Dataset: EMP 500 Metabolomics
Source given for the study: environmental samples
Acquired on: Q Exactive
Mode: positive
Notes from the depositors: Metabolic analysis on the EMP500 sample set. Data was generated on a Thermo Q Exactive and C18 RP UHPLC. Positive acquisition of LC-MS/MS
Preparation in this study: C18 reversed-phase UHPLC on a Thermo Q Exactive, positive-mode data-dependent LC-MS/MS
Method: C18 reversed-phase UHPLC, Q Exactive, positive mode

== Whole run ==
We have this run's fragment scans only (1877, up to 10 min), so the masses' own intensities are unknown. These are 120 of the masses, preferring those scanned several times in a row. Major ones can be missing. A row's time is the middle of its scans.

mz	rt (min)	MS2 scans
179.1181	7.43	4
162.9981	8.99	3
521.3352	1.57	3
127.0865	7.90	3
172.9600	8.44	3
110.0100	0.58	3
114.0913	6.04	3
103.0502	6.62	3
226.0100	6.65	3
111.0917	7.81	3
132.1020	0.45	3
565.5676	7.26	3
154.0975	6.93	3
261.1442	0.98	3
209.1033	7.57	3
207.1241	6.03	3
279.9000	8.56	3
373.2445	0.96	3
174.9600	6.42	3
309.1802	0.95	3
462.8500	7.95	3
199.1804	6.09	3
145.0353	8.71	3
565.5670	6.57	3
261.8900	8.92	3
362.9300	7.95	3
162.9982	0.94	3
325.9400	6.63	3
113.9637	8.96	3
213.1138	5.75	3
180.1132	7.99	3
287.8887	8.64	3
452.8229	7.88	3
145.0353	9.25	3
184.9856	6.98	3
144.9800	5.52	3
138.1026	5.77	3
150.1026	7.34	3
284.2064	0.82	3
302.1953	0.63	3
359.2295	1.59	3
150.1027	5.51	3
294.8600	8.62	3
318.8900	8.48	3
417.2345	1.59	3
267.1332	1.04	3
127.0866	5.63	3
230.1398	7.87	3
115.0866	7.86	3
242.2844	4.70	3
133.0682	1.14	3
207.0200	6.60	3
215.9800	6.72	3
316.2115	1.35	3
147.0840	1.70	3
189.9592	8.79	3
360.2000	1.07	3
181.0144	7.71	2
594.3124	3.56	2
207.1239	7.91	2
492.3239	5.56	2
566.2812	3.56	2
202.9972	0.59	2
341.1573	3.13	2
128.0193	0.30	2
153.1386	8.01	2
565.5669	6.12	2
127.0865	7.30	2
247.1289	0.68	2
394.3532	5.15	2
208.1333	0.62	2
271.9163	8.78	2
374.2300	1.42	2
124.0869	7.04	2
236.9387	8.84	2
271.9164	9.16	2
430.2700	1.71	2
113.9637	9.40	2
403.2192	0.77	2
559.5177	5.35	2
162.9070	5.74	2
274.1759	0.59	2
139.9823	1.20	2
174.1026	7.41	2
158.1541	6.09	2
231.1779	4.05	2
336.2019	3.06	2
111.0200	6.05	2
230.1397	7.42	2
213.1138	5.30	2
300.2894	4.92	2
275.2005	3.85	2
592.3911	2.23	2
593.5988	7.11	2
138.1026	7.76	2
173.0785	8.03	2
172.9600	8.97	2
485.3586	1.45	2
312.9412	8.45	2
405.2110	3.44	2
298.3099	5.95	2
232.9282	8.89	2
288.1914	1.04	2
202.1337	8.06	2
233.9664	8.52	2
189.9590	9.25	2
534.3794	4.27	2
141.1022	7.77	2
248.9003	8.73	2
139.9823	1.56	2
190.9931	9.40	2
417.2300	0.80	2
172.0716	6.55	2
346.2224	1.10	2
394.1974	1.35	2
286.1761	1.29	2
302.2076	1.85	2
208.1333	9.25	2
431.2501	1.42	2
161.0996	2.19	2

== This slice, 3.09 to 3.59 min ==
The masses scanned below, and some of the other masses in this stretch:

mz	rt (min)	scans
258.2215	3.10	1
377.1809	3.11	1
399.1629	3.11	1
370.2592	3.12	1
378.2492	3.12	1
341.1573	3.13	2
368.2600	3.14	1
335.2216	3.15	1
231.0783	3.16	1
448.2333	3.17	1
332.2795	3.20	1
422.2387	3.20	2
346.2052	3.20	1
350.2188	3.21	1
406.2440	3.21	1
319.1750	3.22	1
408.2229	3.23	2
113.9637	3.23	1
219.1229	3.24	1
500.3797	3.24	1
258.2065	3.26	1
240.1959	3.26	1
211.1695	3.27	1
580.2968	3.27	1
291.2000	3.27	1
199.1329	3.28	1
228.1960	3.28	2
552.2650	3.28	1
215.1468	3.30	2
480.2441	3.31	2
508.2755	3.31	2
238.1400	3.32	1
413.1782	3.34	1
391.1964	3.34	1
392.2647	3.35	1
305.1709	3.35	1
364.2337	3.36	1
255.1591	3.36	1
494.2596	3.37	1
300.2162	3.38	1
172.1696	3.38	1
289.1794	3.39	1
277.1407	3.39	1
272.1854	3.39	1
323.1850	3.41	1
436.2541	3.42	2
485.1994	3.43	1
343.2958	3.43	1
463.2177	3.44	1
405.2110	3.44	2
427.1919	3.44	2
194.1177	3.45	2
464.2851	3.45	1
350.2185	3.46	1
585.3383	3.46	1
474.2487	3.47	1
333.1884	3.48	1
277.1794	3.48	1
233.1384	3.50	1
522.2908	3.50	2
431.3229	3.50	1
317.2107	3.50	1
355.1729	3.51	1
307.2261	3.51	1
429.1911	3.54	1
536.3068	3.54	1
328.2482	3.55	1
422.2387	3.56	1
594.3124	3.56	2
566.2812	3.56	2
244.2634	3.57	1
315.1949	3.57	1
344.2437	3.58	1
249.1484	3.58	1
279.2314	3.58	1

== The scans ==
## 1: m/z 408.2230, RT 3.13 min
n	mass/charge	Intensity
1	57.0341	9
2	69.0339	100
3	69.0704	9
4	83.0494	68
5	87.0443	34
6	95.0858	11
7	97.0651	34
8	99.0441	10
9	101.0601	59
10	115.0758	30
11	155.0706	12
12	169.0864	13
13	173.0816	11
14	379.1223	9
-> Ion C18H34NO9+, likely [M+NH4]+ of C18H30O9; structure open. Estimated probability 0.92.
Assigned peaks:
m/z 57.0341 C3H5O+
m/z 69.0339 C4H5O+
m/z 69.0704 C5H9+
m/z 83.0494 C5H7O+
m/z 87.0443 C4H7O2+
m/z 95.0858 C7H11+
m/z 97.0651 C6H9O+
m/z 99.0441 C5H7O2+
m/z 101.0601 C5H9O2+
m/z 115.0758 C6H11O2+
m/z 155.0706 C8H11O3+
m/z 169.0864 C9H13O3+
m/z 173.0816 C8H13O4+

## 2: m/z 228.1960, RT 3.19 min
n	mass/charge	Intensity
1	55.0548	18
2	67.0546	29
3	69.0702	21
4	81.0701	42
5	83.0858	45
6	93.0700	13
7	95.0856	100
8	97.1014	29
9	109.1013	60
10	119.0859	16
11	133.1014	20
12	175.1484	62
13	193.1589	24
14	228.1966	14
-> Composition C13H26NO2+; not identified further. Estimated probability 1.00. Class: Fatty Acyls.
Assigned peaks:
m/z 55.0548 C4H7+
m/z 67.0546 C5H7+
m/z 69.0702 C5H9+
m/z 81.0701 C6H9+
m/z 83.0858 C6H11+
m/z 93.0700 C7H9+
m/z 95.0856 C7H11+
m/z 97.1014 C7H13+
m/z 109.1013 C8H13+
m/z 119.0859 C9H11+
m/z 133.1014 C10H13+
m/z 175.1484 C13H19+ loss of 2 H2O + NH3
m/z 193.1589 C13H21O+ loss of H2O + NH3
m/z 228.1966 precursor

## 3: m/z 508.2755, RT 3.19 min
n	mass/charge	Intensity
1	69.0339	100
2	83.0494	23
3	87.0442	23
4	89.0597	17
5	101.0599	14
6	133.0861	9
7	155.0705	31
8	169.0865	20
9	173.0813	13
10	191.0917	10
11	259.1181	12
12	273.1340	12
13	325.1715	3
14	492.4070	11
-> Ion C23H42NO11+, likely [M+NH4]+ of C23H38O11; structure open. Estimated probability 0.94. Class: Carboxylic acids and derivatives.
Assigned peaks:
m/z 69.0339 C4H5O+
m/z 83.0494 C5H7O+
m/z 87.0442 C4H7O2+
m/z 89.0597 C4H9O2+
m/z 101.0599 C5H9O2+
m/z 133.0861 C6H13O3+
m/z 155.0705 C8H11O3+
m/z 169.0865 C9H13O3+
m/z 173.0813 C8H13O4+
m/z 191.0917 C8H15O5+
m/z 259.1181 C12H19O6+
m/z 273.1340 C13H21O6+

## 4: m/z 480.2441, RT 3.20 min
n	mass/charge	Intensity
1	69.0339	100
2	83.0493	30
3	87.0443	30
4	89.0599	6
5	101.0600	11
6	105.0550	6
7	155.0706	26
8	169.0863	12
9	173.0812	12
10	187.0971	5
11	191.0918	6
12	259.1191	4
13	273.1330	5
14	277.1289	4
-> Ion C21H38NO11+, likely [M+NH4]+ of C21H34O11; structure open. Estimated probability 1.00. Class: Carboxylic acids and derivatives.
Assigned peaks:
m/z 69.0339 C4H5O+
m/z 83.0493 C5H7O+
m/z 87.0443 C4H7O2+
m/z 89.0599 C4H9O2+
m/z 101.0600 C5H9O2+
m/z 105.0550 C4H9O3+
m/z 155.0706 C8H11O3+
m/z 169.0863 C9H13O3+
m/z 173.0812 C8H13O4+
m/z 187.0971 C9H15O4+
m/z 191.0918 C8H15O5+
m/z 259.1191 C12H19O6+
m/z 273.1330 C13H21O6+

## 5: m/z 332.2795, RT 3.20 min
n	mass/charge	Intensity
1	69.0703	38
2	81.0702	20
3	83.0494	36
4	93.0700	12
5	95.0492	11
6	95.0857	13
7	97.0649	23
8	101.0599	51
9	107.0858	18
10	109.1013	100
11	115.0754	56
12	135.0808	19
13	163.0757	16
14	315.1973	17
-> Ion C18H38NO4+, likely [M+NH4]+ of C18H34O4; structure open. Estimated probability 0.81.
Assigned peaks:
m/z 69.0703 C5H9+
m/z 81.0702 C6H9+
m/z 83.0494 C5H7O+
m/z 93.0700 C7H9+
m/z 95.0492 C6H7O+
m/z 95.0857 C7H11+
m/z 97.0649 C6H9O+
m/z 101.0599 C5H9O2+
m/z 107.0858 C8H11+
m/z 109.1013 C8H13+
m/z 115.0754 C6H11O2+
m/z 135.0808 C9H11O+

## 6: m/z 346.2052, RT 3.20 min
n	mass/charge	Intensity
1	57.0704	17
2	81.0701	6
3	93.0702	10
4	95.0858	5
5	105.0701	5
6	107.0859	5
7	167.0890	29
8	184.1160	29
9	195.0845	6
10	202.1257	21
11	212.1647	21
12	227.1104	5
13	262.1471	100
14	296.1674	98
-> Ion C17H32NO4S+, likely [M+H]+ of C17H31NO4S; structure open. Estimated probability 0.83.
Assigned peaks:
m/z 57.0704 C4H9+
m/z 81.0701 C6H9+
m/z 93.0702 C7H9+
m/z 95.0858 C7H11+
m/z 105.0701 C8H9+
m/z 107.0859 C8H11+
m/z 167.0890 C10H15S+
m/z 184.1160 C10H18NS+
m/z 202.1257 C10H20NOS+
m/z 212.1647 C12H22NO2+
m/z 227.1104 C12H19O2S+
m/z 262.1471 C12H24NO3S+ loss of C5H8O
m/z 296.1674 C16H26NO2S+

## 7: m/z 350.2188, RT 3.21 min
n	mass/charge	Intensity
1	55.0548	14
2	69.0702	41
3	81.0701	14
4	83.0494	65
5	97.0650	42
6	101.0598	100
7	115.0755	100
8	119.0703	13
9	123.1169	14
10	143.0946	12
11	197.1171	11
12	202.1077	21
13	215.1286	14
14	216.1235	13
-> Composition C16H32NO7+; not identified further. Estimated probability 0.94.
Assigned peaks:
m/z 55.0548 C4H7+
m/z 69.0702 C5H9+
m/z 81.0701 C6H9+
m/z 83.0494 C5H7O+
m/z 97.0650 C6H9O+
m/z 101.0598 C5H9O2+
m/z 115.0755 C6H11O2+
m/z 119.0703 C5H11O3+
m/z 123.1169 C9H15+
m/z 202.1077 C9H16NO4+
m/z 215.1286 C11H19O4+
m/z 216.1235 C10H18NO4+

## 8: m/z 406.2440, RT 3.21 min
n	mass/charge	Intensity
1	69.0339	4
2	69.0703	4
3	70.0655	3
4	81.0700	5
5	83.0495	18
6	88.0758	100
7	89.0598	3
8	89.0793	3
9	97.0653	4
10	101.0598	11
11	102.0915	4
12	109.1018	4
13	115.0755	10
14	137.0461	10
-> Formula candidates: C19H36NO8+ 0.64. Under C19H36NO8+: peaks explained: 115.0755 C6H11O2+, 101.0598 C5H9O2+, 83.0495 C5H7O+, 81.0700 C6H9+.

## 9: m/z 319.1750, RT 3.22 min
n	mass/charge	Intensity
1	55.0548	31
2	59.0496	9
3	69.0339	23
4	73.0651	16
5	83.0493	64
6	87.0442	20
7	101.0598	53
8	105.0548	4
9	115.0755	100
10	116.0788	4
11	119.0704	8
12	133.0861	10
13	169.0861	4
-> Ion C15H27O7+, likely [M+H]+ of C15H26O7; structure open. Estimated probability 0.99.
Assigned peaks:
m/z 55.0548 C4H7+
m/z 59.0496 C3H7O+
m/z 69.0339 C4H5O+
m/z 73.0651 C4H9O+
m/z 83.0493 C5H7O+
m/z 87.0442 C4H7O2+
m/z 101.0598 C5H9O2+
m/z 105.0548 C4H9O3+
m/z 115.0755 C6H11O2+
m/z 119.0704 C5H11O3+
m/z 133.0861 C6H13O3+

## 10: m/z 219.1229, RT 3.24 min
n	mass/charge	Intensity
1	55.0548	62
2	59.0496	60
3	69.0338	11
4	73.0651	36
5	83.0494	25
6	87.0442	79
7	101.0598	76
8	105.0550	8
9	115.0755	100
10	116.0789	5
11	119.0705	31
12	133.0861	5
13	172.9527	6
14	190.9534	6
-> Ion C10H19O5+, likely [M+H]+ of C10H18O5; structure open. Estimated probability 0.99.
Ranked candidates for C10H18O5 [M+H]+:
0.04 3-(3-hydroxypentanoyloxy)pentanoic acid, CCC(O)CC(=O)OC(CC)CC(=O)O
0.04 methyl 3-(3-hydroxybutanoyloxy)pentanoate, CCC(CC(=O)OC)OC(=O)CC(C)O
0.04 3-(3-hydroxyhexanoyloxy)butanoic acid, CCCC(O)CC(=O)OC(C)CC(=O)O
0.88 none of these
Assigned peaks:
m/z 55.0548 C4H7+
m/z 59.0496 C3H7O+
m/z 69.0338 C4H5O+
m/z 73.0651 C4H9O+
m/z 83.0494 C5H7O+
m/z 87.0442 C4H7O2+
m/z 101.0598 C5H9O2+
m/z 105.0550 C4H9O3+
m/z 115.0755 C6H11O2+
m/z 119.0705 C5H11O3+
m/z 133.0861 C6H13O3+ loss of C4H6O2

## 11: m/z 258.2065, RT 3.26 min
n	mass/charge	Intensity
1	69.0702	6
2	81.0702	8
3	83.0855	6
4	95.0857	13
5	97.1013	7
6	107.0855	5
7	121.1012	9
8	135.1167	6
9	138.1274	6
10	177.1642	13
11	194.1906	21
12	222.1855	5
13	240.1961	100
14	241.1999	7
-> Ion C14H28NO3+, likely [M+H]+ of C14H27NO3; structure open. Estimated probability 0.99. Class: Fatty Acyls.
Ranked candidates for C14H27NO3 [M+H]+:
0.12 14-amino-14-oxotetradecanoic acid, NC(=O)CCCCCCCCCCCCC(=O)O (in silico)
0.06 14-amino-7-oxotetradecanoic acid, NCCCCCCCC(=O)CCCCCC(=O)O
0.82 none of these
Assigned peaks:
m/z 69.0702 C5H9+
m/z 81.0702 C6H9+
m/z 83.0855 C6H11+
m/z 95.0857 C7H11+
m/z 97.1013 C7H13+
m/z 107.0855 C8H11+
m/z 121.1012 C9H13+
m/z 135.1167 C10H15+
m/z 138.1274 C9H16N+
m/z 177.1642 C13H21+
m/z 194.1906 C13H24N+ loss of CH2O2 + H2O
m/z 222.1855 C14H24NO+ loss of 2 H2O
m/z 240.1961 C14H26NO2+ loss of H2O

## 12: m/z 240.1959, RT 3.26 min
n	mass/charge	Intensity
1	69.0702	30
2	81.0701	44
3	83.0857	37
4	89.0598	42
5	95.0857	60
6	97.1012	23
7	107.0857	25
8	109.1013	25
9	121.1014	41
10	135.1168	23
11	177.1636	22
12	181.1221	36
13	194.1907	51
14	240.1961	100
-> Appears at about the same time as scan 11, and the two masses fit one molecule, C14H27NO3, as [M+H]+ there and [M+H-H2O]+ here. The ion is then C14H26NO2+.
Assigned peaks:
m/z 69.0702 C5H9+
m/z 81.0701 C6H9+
m/z 83.0857 C6H11+
m/z 95.0857 C7H11+
m/z 97.1012 C7H13+
m/z 107.0857 C8H11+
m/z 109.1013 C8H13+
m/z 121.1014 C9H13+
m/z 135.1168 C10H15+
m/z 177.1636 C13H21+ loss of CH5NO2
m/z 181.1221 C11H17O2+ loss of C3H9N
m/z 194.1907 C13H24N+ loss of CH2O2
m/z 240.1961 precursor

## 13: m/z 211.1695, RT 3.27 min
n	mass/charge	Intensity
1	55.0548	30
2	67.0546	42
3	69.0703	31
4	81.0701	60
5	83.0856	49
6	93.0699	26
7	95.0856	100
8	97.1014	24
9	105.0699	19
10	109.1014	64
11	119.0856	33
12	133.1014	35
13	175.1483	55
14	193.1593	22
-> Composition C13H23O2+; not identified further. Estimated probability 1.00.
Assigned peaks:
m/z 55.0548 C4H7+
m/z 67.0546 C5H7+
m/z 69.0703 C5H9+
m/z 81.0701 C6H9+
m/z 83.0856 C6H11+
m/z 93.0699 C7H9+
m/z 95.0856 C7H11+
m/z 97.1014 C7H13+
m/z 105.0699 C8H9+
m/z 109.1014 C8H13+
m/z 133.1014 C10H13+
m/z 175.1483 C13H19+ loss of 2 H2O
m/z 193.1593 C13H21O+ loss of H2O

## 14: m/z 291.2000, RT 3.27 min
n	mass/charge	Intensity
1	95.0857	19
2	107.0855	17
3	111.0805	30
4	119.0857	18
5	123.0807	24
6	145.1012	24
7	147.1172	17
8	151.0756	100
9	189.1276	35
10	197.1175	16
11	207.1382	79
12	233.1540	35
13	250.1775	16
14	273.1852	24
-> Not annotated.

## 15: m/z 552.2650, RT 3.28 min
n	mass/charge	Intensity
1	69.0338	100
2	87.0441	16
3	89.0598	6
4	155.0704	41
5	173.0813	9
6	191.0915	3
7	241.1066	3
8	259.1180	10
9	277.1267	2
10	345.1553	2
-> Likely CC(O)CC(=O)OC(C)CC(=O)OC(C)CC(=O)OC(C)CC(=O)OC(C)CC(=O)OC(C)CC(=O)O (C24H38O13, [M+NH4]+). Estimated probability 0.79. Class: Carboxylic acids and derivatives.
Ranked candidates for C24H38O13 [M+NH4]+:
0.79 CC(O)CC(=O)OC(C)CC(=O)OC(C)CC(=O)OC(C)CC(=O)OC(C)CC(=O)OC(C)CC(=O)O
0.21 none of these
Assigned peaks:
m/z 69.0338 C4H5O+
m/z 87.0441 C4H7O2+
m/z 89.0598 C4H9O2+
m/z 155.0704 C8H11O3+
m/z 173.0813 C8H13O4+
m/z 259.1180 C12H19O6+

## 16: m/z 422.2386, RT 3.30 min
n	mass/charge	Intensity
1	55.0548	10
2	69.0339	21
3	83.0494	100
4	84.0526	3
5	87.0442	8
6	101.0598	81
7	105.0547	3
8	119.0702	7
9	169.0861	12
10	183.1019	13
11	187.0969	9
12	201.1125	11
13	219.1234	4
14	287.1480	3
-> Ion C19H36NO9+, likely [M+NH4]+ of C19H32O9; structure open. Estimated probability 0.97.
Assigned peaks:
m/z 55.0548 C4H7+
m/z 69.0339 C4H5O+
m/z 83.0494 C5H7O+
m/z 87.0442 C4H7O2+
m/z 101.0598 C5H9O2+
m/z 119.0702 C5H11O3+
m/z 169.0861 C9H13O3+
m/z 183.1019 C10H15O3+
m/z 187.0969 C9H15O4+
m/z 201.1125 C10H17O4+
m/z 219.1234 C10H19O5+

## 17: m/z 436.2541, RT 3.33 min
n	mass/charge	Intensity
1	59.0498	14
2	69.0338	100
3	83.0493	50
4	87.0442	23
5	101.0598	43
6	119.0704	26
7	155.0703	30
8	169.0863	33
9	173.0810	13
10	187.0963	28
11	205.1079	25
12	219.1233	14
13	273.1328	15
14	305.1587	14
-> Ion C20H38NO9+, likely [M+NH4]+ of C20H34O9; structure open. Estimated probability 0.98.
Assigned peaks:
m/z 59.0498 C3H7O+
m/z 69.0338 C4H5O+
m/z 83.0493 C5H7O+
m/z 87.0442 C4H7O2+
m/z 101.0598 C5H9O2+
m/z 119.0704 C5H11O3+
m/z 155.0703 C8H11O3+
m/z 169.0863 C9H13O3+
m/z 173.0810 C8H13O4+
m/z 187.0963 C9H15O4+
m/z 205.1079 C9H17O5+
m/z 219.1233 C10H19O5+
m/z 273.1328 C13H21O6+
m/z 305.1587 C14H25O7+

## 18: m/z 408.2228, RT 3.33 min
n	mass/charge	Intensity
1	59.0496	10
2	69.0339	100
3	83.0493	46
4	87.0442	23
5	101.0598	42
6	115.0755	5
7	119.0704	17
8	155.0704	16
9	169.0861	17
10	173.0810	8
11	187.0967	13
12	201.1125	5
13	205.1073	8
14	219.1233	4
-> Ion C18H34NO9+, likely [M+NH4]+ of C18H30O9; structure open. Estimated probability 0.98.
Assigned peaks:
m/z 59.0496 C3H7O+
m/z 69.0339 C4H5O+
m/z 83.0493 C5H7O+
m/z 87.0442 C4H7O2+
m/z 101.0598 C5H9O2+
m/z 115.0755 C6H11O2+
m/z 119.0704 C5H11O3+
m/z 155.0704 C8H11O3+
m/z 169.0861 C9H13O3+
m/z 173.0810 C8H13O4+
m/z 187.0967 C9H15O4+
m/z 201.1125 C10H17O4+
m/z 205.1073 C9H17O5+

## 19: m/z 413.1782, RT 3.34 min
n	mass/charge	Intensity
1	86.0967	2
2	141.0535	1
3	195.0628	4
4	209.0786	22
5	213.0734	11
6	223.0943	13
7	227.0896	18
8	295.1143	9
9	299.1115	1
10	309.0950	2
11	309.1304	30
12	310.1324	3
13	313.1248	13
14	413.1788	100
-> Ion C18H30NaO9+, likely [M+Na]+ of C18H30O9; structure open. Estimated probability 0.98.
Ranked candidates for C18H30O9 [M+Na]+:
0.19 CCOC(=O)CC(C)OC(=O)CC(C)OC(=O)CC(C)OC(=O)CC(C)O (in silico)
0.81 none of these
Assigned peaks:
m/z 195.0628 C8H12NaO4+
m/z 209.0786 C9H14NaO4+
m/z 213.0734 C8H14NaO5+
m/z 223.0943 C10H16NaO4+
m/z 227.0896 C9H16NaO5+
m/z 295.1143 C13H20NaO6+
m/z 309.0950 C13H18NaO7+
m/z 309.1304 C14H22NaO6+
m/z 313.1248 C13H22NaO7+
m/z 413.1788 precursor

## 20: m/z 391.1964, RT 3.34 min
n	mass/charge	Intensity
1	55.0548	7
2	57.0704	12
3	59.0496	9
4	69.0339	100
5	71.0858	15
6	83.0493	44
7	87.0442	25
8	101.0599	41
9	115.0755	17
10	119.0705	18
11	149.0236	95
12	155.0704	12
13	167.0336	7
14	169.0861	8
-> Comes out with scan 19, and together they fit one molecule, C18H30O9, as [M+Na]+ there and [M+H]+ here. So this ion is probably C18H31O9+.
Assigned peaks:
m/z 55.0548 C4H7+
m/z 57.0704 C4H9+
m/z 59.0496 C3H7O+
m/z 69.0339 C4H5O+
m/z 71.0858 C5H11+
m/z 83.0493 C5H7O+
m/z 87.0442 C4H7O2+
m/z 101.0599 C5H9O2+
m/z 115.0755 C6H11O2+
m/z 119.0705 C5H11O3+
m/z 149.0236 C8H5O3+
m/z 155.0704 C8H11O3+
m/z 167.0336 C8H7O4+
m/z 169.0861 C9H13O3+

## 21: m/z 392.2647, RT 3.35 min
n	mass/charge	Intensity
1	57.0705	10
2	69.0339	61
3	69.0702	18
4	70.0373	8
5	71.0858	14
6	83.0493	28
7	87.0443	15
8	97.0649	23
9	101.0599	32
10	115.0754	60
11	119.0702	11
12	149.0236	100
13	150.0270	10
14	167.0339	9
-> Ion C19H38NO7+, likely [M+NH4]+ of C19H34O7; structure open. Estimated probability 0.95.
Assigned peaks:
m/z 57.0705 C4H9+
m/z 69.0339 C4H5O+
m/z 69.0702 C5H9+
m/z 71.0858 C5H11+
m/z 83.0493 C5H7O+
m/z 87.0443 C4H7O2+
m/z 97.0649 C6H9O+
m/z 101.0599 C5H9O2+
m/z 115.0754 C6H11O2+
m/z 119.0702 C5H11O3+
m/z 149.0236 C8H5O3+
m/z 167.0339 C8H7O4+

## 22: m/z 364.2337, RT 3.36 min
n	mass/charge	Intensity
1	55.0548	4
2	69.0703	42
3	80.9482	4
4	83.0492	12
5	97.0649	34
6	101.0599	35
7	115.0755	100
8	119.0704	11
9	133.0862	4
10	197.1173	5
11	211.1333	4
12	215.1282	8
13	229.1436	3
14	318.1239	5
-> Ion C17H34NO7+, likely [M+NH4]+ of C17H30O7; structure open. Estimated probability 0.95.
Assigned peaks:
m/z 69.0703 C5H9+
m/z 83.0492 C5H7O+
m/z 97.0649 C6H9O+
m/z 101.0599 C5H9O2+
m/z 115.0755 C6H11O2+
m/z 119.0704 C5H11O3+
m/z 197.1173 C11H17O3+
m/z 215.1282 C11H19O4+

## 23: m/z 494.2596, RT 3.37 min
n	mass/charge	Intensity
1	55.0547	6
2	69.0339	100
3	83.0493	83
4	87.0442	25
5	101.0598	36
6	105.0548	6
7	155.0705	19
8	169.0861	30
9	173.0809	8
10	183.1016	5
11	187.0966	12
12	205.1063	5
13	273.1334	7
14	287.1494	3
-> Ion C22H40NO11+, likely [M+NH4]+ of C22H36O11; structure open. Estimated probability 0.99. Class: Carboxylic acids and derivatives.
Assigned peaks:
m/z 55.0547 C4H7+
m/z 69.0339 C4H5O+
m/z 83.0493 C5H7O+
m/z 87.0442 C4H7O2+
m/z 101.0598 C5H9O2+
m/z 105.0548 C4H9O3+
m/z 155.0705 C8H11O3+
m/z 169.0861 C9H13O3+
m/z 173.0809 C8H13O4+
m/z 183.1016 C10H15O3+
m/z 187.0966 C9H15O4+
m/z 205.1063 C9H17O5+
m/z 273.1334 C13H21O6+

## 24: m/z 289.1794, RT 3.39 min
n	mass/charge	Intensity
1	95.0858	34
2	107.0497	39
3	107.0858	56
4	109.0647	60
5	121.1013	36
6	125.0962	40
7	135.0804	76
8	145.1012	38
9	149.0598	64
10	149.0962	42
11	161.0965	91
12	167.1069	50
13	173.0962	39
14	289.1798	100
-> Composition C18H25O3+; not identified further. Estimated probability 1.00.
Assigned peaks:
m/z 95.0858 C7H11+
m/z 107.0497 C7H7O+
m/z 107.0858 C8H11+
m/z 109.0647 C7H9O+
m/z 121.1013 C9H13+
m/z 125.0962 C8H13O+
m/z 135.0804 C9H11O+
m/z 145.1012 C11H13+
m/z 149.0598 C9H9O2+
m/z 149.0962 C10H13O+
m/z 161.0965 C11H13O+
m/z 167.1069 C10H15O2+
m/z 173.0962 C12H13O+
m/z 289.1798 precursor

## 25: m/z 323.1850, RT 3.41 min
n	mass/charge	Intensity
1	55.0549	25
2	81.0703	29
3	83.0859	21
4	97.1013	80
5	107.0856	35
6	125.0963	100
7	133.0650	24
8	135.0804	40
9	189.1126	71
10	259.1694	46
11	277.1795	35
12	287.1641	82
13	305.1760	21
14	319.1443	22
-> Composition C18H27O5+; not identified further. Estimated probability 0.99.
Assigned peaks:
m/z 55.0549 C4H7+
m/z 81.0703 C6H9+
m/z 83.0859 C6H11+
m/z 97.1013 C7H13+
m/z 107.0856 C8H11+
m/z 125.0963 C8H13O+
m/z 133.0650 C9H9O+
m/z 135.0804 C9H11O+
m/z 189.1126 C9H17O4+
m/z 259.1694 C17H23O2+ loss of CH2O2 + H2O
m/z 277.1795 C17H25O3+ loss of CH2O2
m/z 287.1641 C18H23O3+ loss of 2 H2O
m/z 305.1760 C18H25O4+ loss of H2O

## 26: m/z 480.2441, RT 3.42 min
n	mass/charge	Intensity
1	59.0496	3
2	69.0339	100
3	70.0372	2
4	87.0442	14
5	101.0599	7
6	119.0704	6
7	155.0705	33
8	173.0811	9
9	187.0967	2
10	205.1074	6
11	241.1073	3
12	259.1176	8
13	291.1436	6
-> Ion C21H38NO11+, likely [M+NH4]+ of C21H34O11; structure open. Estimated probability 0.99. Class: Carboxylic acids and derivatives.
Ranked candidates for C21H34O11 [M+NH4]+:
0.20 COC(=O)CC(C)OC(=O)CC(C)OC(=O)CC(C)OC(=O)CC(C)OC(=O)CC(C)O (in silico)
0.80 none of these
Assigned peaks:
m/z 69.0339 C4H5O+
m/z 87.0442 C4H7O2+
m/z 101.0599 C5H9O2+
m/z 119.0704 C5H11O3+
m/z 155.0705 C8H11O3+
m/z 173.0811 C8H13O4+
m/z 205.1074 C9H17O5+
m/z 259.1176 C12H19O6+
m/z 291.1436 C13H23O7+

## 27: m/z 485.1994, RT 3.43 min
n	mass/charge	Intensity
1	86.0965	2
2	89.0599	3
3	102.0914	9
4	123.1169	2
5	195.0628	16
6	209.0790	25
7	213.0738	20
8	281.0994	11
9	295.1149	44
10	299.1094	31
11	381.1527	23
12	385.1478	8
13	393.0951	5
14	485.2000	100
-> Ion C21H34NaO11+, likely [M+Na]+ of C21H34O11; structure open. Estimated probability 0.98. Class: Carboxylic acids and derivatives.
Ranked candidates for C21H34O11 [M+Na]+:
0.23 COC(=O)CC(C)OC(=O)CC(C)OC(=O)CC(C)OC(=O)CC(C)OC(=O)CC(C)O (in silico)
0.77 none of these
Assigned peaks:
m/z 89.0599 C4H9O2+
m/z 123.1169 C9H15+
m/z 195.0628 C8H12NaO4+
m/z 209.0790 C9H14NaO4+
m/z 213.0738 C8H14NaO5+
m/z 281.0994 C12H18NaO6+
m/z 295.1149 C13H20NaO6+
m/z 299.1094 C12H20NaO7+
m/z 381.1527 C17H26NaO8+
m/z 485.2000 precursor

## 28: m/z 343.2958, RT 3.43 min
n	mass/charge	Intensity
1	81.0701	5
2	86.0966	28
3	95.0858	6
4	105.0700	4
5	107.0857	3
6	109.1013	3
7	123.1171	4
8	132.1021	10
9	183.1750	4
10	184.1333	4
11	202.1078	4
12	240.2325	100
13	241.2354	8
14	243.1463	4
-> Composition C19H39N2O3+; not identified further. Estimated probability 1.00. Class: Carboxylic acids and derivatives.
Assigned peaks:
m/z 81.0701 C6H9+
m/z 86.0966 C5H12N+
m/z 95.0858 C7H11+
m/z 132.1021 C6H14NO2+
m/z 184.1333 C10H18NO2+
m/z 240.2325 C15H30NO+

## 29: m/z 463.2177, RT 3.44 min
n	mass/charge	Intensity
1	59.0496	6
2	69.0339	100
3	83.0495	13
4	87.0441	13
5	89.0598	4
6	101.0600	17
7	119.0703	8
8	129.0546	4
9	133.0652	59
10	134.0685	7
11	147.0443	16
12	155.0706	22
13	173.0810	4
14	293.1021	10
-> Comes out with scan 27, and together they fit one molecule, C21H34O11, as [M+Na]+ there and [M+H]+ here. So this ion is probably C21H35O11+.
Ranked candidates for C21H34O11 [M+H]+:
0.16 COC(=O)CC(C)OC(=O)CC(C)OC(=O)CC(C)OC(=O)CC(C)OC(=O)CC(C)O (in silico)
0.84 none of these
Assigned peaks:
m/z 59.0496 C3H7O+
m/z 69.0339 C4H5O+
m/z 83.0495 C5H7O+
m/z 87.0441 C4H7O2+
m/z 89.0598 C4H9O2+
m/z 101.0600 C5H9O2+
m/z 119.0703 C5H11O3+
m/z 133.0652 C9H9O+
m/z 147.0443 C9H7O2+
m/z 155.0706 C8H11O3+
m/z 173.0810 C8H13O4+

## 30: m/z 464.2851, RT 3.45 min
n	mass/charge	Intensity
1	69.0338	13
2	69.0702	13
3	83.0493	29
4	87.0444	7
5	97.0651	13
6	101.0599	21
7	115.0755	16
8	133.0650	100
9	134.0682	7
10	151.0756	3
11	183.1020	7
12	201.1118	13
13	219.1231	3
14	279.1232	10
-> Ion C22H42NO9+, likely [M+NH4]+ of C22H38O9; structure open. Estimated probability 0.91.
Assigned peaks:
m/z 69.0338 C4H5O+
m/z 69.0702 C5H9+
m/z 83.0493 C5H7O+
m/z 87.0444 C4H7O2+
m/z 97.0651 C6H9O+
m/z 101.0599 C5H9O2+
m/z 115.0755 C6H11O2+
m/z 133.0650 C9H9O+
m/z 183.1020 C10H15O3+
m/z 201.1118 C10H17O4+

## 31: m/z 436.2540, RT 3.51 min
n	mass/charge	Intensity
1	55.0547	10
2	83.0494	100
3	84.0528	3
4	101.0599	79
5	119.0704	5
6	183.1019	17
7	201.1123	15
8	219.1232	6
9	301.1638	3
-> Ion C20H38NO9+, likely [M+NH4]+ of C20H34O9; structure open. Estimated probability 0.99.
Assigned peaks:
m/z 55.0547 C4H7+
m/z 83.0494 C5H7O+
m/z 101.0599 C5H9O2+
m/z 119.0704 C5H11O3+
m/z 183.1019 C10H15O3+
m/z 201.1123 C10H17O4+
m/z 219.1232 C10H19O5+

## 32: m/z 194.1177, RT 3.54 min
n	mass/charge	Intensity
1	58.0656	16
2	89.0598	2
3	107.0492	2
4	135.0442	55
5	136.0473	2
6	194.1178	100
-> Ion C11H16NO2+, likely [M]+ of C11H16NO2; structure open. Estimated probability 0.88.
Ranked candidates for C11H16NO2 [M]+:
0.57 (4-carboxyphenyl)methyl-trimethylazanium, C[N+](C)(C)Cc1ccc(C(=O)O)cc1
0.06 (3-carboxyphenyl)methyl-trimethylazanium, C[N+](C)(C)Cc1cccc(C(=O)O)c1
0.37 none of these
Assigned peaks:
m/z 58.0656 C3H8N+
m/z 135.0442 C8H7O2+ loss of C3H9N
m/z 194.1178 precursor

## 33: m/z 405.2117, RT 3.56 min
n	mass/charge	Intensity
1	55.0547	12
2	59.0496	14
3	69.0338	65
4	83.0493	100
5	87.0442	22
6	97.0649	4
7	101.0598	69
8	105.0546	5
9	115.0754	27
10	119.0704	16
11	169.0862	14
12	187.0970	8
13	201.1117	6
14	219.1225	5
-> Best ion formula, uncertain: C19H33O9+. Estimated probability 0.51.
Assigned peaks:
m/z 55.0547 C4H7+
m/z 59.0496 C3H7O+
m/z 69.0338 C4H5O+
m/z 83.0493 C5H7O+
m/z 87.0442 C4H7O2+
m/z 97.0649 C6H9O+
m/z 101.0598 C5H9O2+
m/z 105.0546 C4H9O3+
m/z 115.0754 C6H11O2+
m/z 119.0704 C5H11O3+
m/z 169.0862 C9H13O3+
m/z 187.0970 C9H15O4+
m/z 201.1117 C10H17O4+
m/z 219.1225 C10H19O5+

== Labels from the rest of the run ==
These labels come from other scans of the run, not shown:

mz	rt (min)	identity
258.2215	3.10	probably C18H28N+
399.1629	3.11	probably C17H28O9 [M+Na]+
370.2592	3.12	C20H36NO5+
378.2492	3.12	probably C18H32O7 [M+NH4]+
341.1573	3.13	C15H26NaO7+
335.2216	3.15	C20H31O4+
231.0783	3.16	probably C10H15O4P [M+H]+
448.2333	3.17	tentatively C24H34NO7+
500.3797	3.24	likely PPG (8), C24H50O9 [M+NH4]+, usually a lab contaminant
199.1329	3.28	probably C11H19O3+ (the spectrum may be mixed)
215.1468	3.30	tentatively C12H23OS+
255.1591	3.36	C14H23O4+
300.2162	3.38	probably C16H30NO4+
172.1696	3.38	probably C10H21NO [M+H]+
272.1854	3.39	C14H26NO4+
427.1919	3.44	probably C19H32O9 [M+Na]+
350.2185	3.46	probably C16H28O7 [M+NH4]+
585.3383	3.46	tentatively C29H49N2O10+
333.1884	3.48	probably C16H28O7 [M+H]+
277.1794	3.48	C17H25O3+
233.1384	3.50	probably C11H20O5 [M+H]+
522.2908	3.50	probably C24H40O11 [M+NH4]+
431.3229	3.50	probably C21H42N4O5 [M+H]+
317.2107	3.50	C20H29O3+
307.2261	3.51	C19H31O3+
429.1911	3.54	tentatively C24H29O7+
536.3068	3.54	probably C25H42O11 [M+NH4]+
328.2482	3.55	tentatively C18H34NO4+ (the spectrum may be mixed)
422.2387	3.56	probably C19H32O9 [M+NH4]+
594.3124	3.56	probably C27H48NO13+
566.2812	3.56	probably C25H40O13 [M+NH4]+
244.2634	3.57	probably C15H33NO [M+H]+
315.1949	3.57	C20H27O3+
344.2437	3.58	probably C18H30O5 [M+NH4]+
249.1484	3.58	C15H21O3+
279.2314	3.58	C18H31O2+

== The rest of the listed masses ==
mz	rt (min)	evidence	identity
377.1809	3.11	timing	probably [M+H]+ of the molecule that gives 399.1629 (C17H28O9)
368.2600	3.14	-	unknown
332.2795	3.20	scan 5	probably C18H34O4 [M+NH4]+
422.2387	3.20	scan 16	probably C19H32O9 [M+NH4]+
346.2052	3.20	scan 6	probably C17H31NO4S [M+H]+
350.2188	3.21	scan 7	C16H32NO7+
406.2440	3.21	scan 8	unknown
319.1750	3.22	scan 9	probably C15H26O7 [M+H]+
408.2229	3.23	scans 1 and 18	probably C18H30O9 [M+NH4]+
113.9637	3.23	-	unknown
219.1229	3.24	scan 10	probably C10H18O5 [M+H]+
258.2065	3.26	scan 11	probably C14H27NO3 [M+H]+
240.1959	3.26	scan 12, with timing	probably [M+H-H2O]+ of the molecule that gives 258.2065 (C14H27NO3)
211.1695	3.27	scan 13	C13H23O2+
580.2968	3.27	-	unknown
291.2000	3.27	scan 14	unknown
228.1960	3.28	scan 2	C13H26NO2+
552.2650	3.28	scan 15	likely CC(O)CC(=O)OC(C)CC(=O)OC(C)CC(=O)OC(C)CC(=O)OC(C)CC(=O)OC(C)CC(=O)O, C24H38O13 [M+NH4]+, usually a lab contaminant
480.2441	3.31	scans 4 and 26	probably C21H34O11 [M+NH4]+
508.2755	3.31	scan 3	probably C23H38O11 [M+NH4]+
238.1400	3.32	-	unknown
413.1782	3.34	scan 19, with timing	probably [M+Na]+ of the molecule that gives 391.1964 (C18H30O9)
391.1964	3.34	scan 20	probably C18H30O9 [M+H]+
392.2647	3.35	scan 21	probably C19H34O7 [M+NH4]+
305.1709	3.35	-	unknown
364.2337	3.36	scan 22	probably C17H30O7 [M+NH4]+
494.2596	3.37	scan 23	probably C22H36O11 [M+NH4]+
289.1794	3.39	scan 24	C18H25O3+
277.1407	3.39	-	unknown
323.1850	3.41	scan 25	C18H27O5+
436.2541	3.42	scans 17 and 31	probably C20H34O9 [M+NH4]+
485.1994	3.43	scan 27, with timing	probably [M+Na]+ of the molecule that gives 463.2177 (C21H34O11)
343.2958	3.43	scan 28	C19H39N2O3+
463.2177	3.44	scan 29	probably C21H34O11 [M+H]+
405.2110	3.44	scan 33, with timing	probably [M+H]+ of the molecule that gives 427.1919 (C19H32O9)
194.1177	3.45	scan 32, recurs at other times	probably C11H16NO2 [M]+ (perhaps background, or a peak's tail)
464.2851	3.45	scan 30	probably C22H38O9 [M+NH4]+
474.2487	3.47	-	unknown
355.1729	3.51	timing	probably [M+Na]+ of the molecule that gives 350.2185 (C16H28O7)

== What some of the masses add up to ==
- At 3.11 min, 2 masses probably come from one molecule, C17H28O9: 399.1629 [M+Na]+ and 377.1809 [M+H]+.
- At 3.26 min, 2 masses probably come from one molecule, C14H27NO3: 258.2065 [M+H]+ and 240.1959 [M+H-H2O]+.
- At 3.34 min, 2 masses probably come from one molecule, C18H30O9: 391.1964 [M+H]+ and 413.1782 [M+Na]+.
- At 3.44 min, 2 masses probably come from one molecule, C21H34O11: 463.2177 [M+H]+ and 485.1994 [M+Na]+.
- At 3.44 min, 2 masses probably come from one molecule, C19H32O9: 427.1919 [M+Na]+ and 405.2110 [M+H]+.
- At 3.46 min, 2 masses probably come from one molecule, C16H28O7: 350.2185 [M+NH4]+ and 355.1729 [M+Na]+.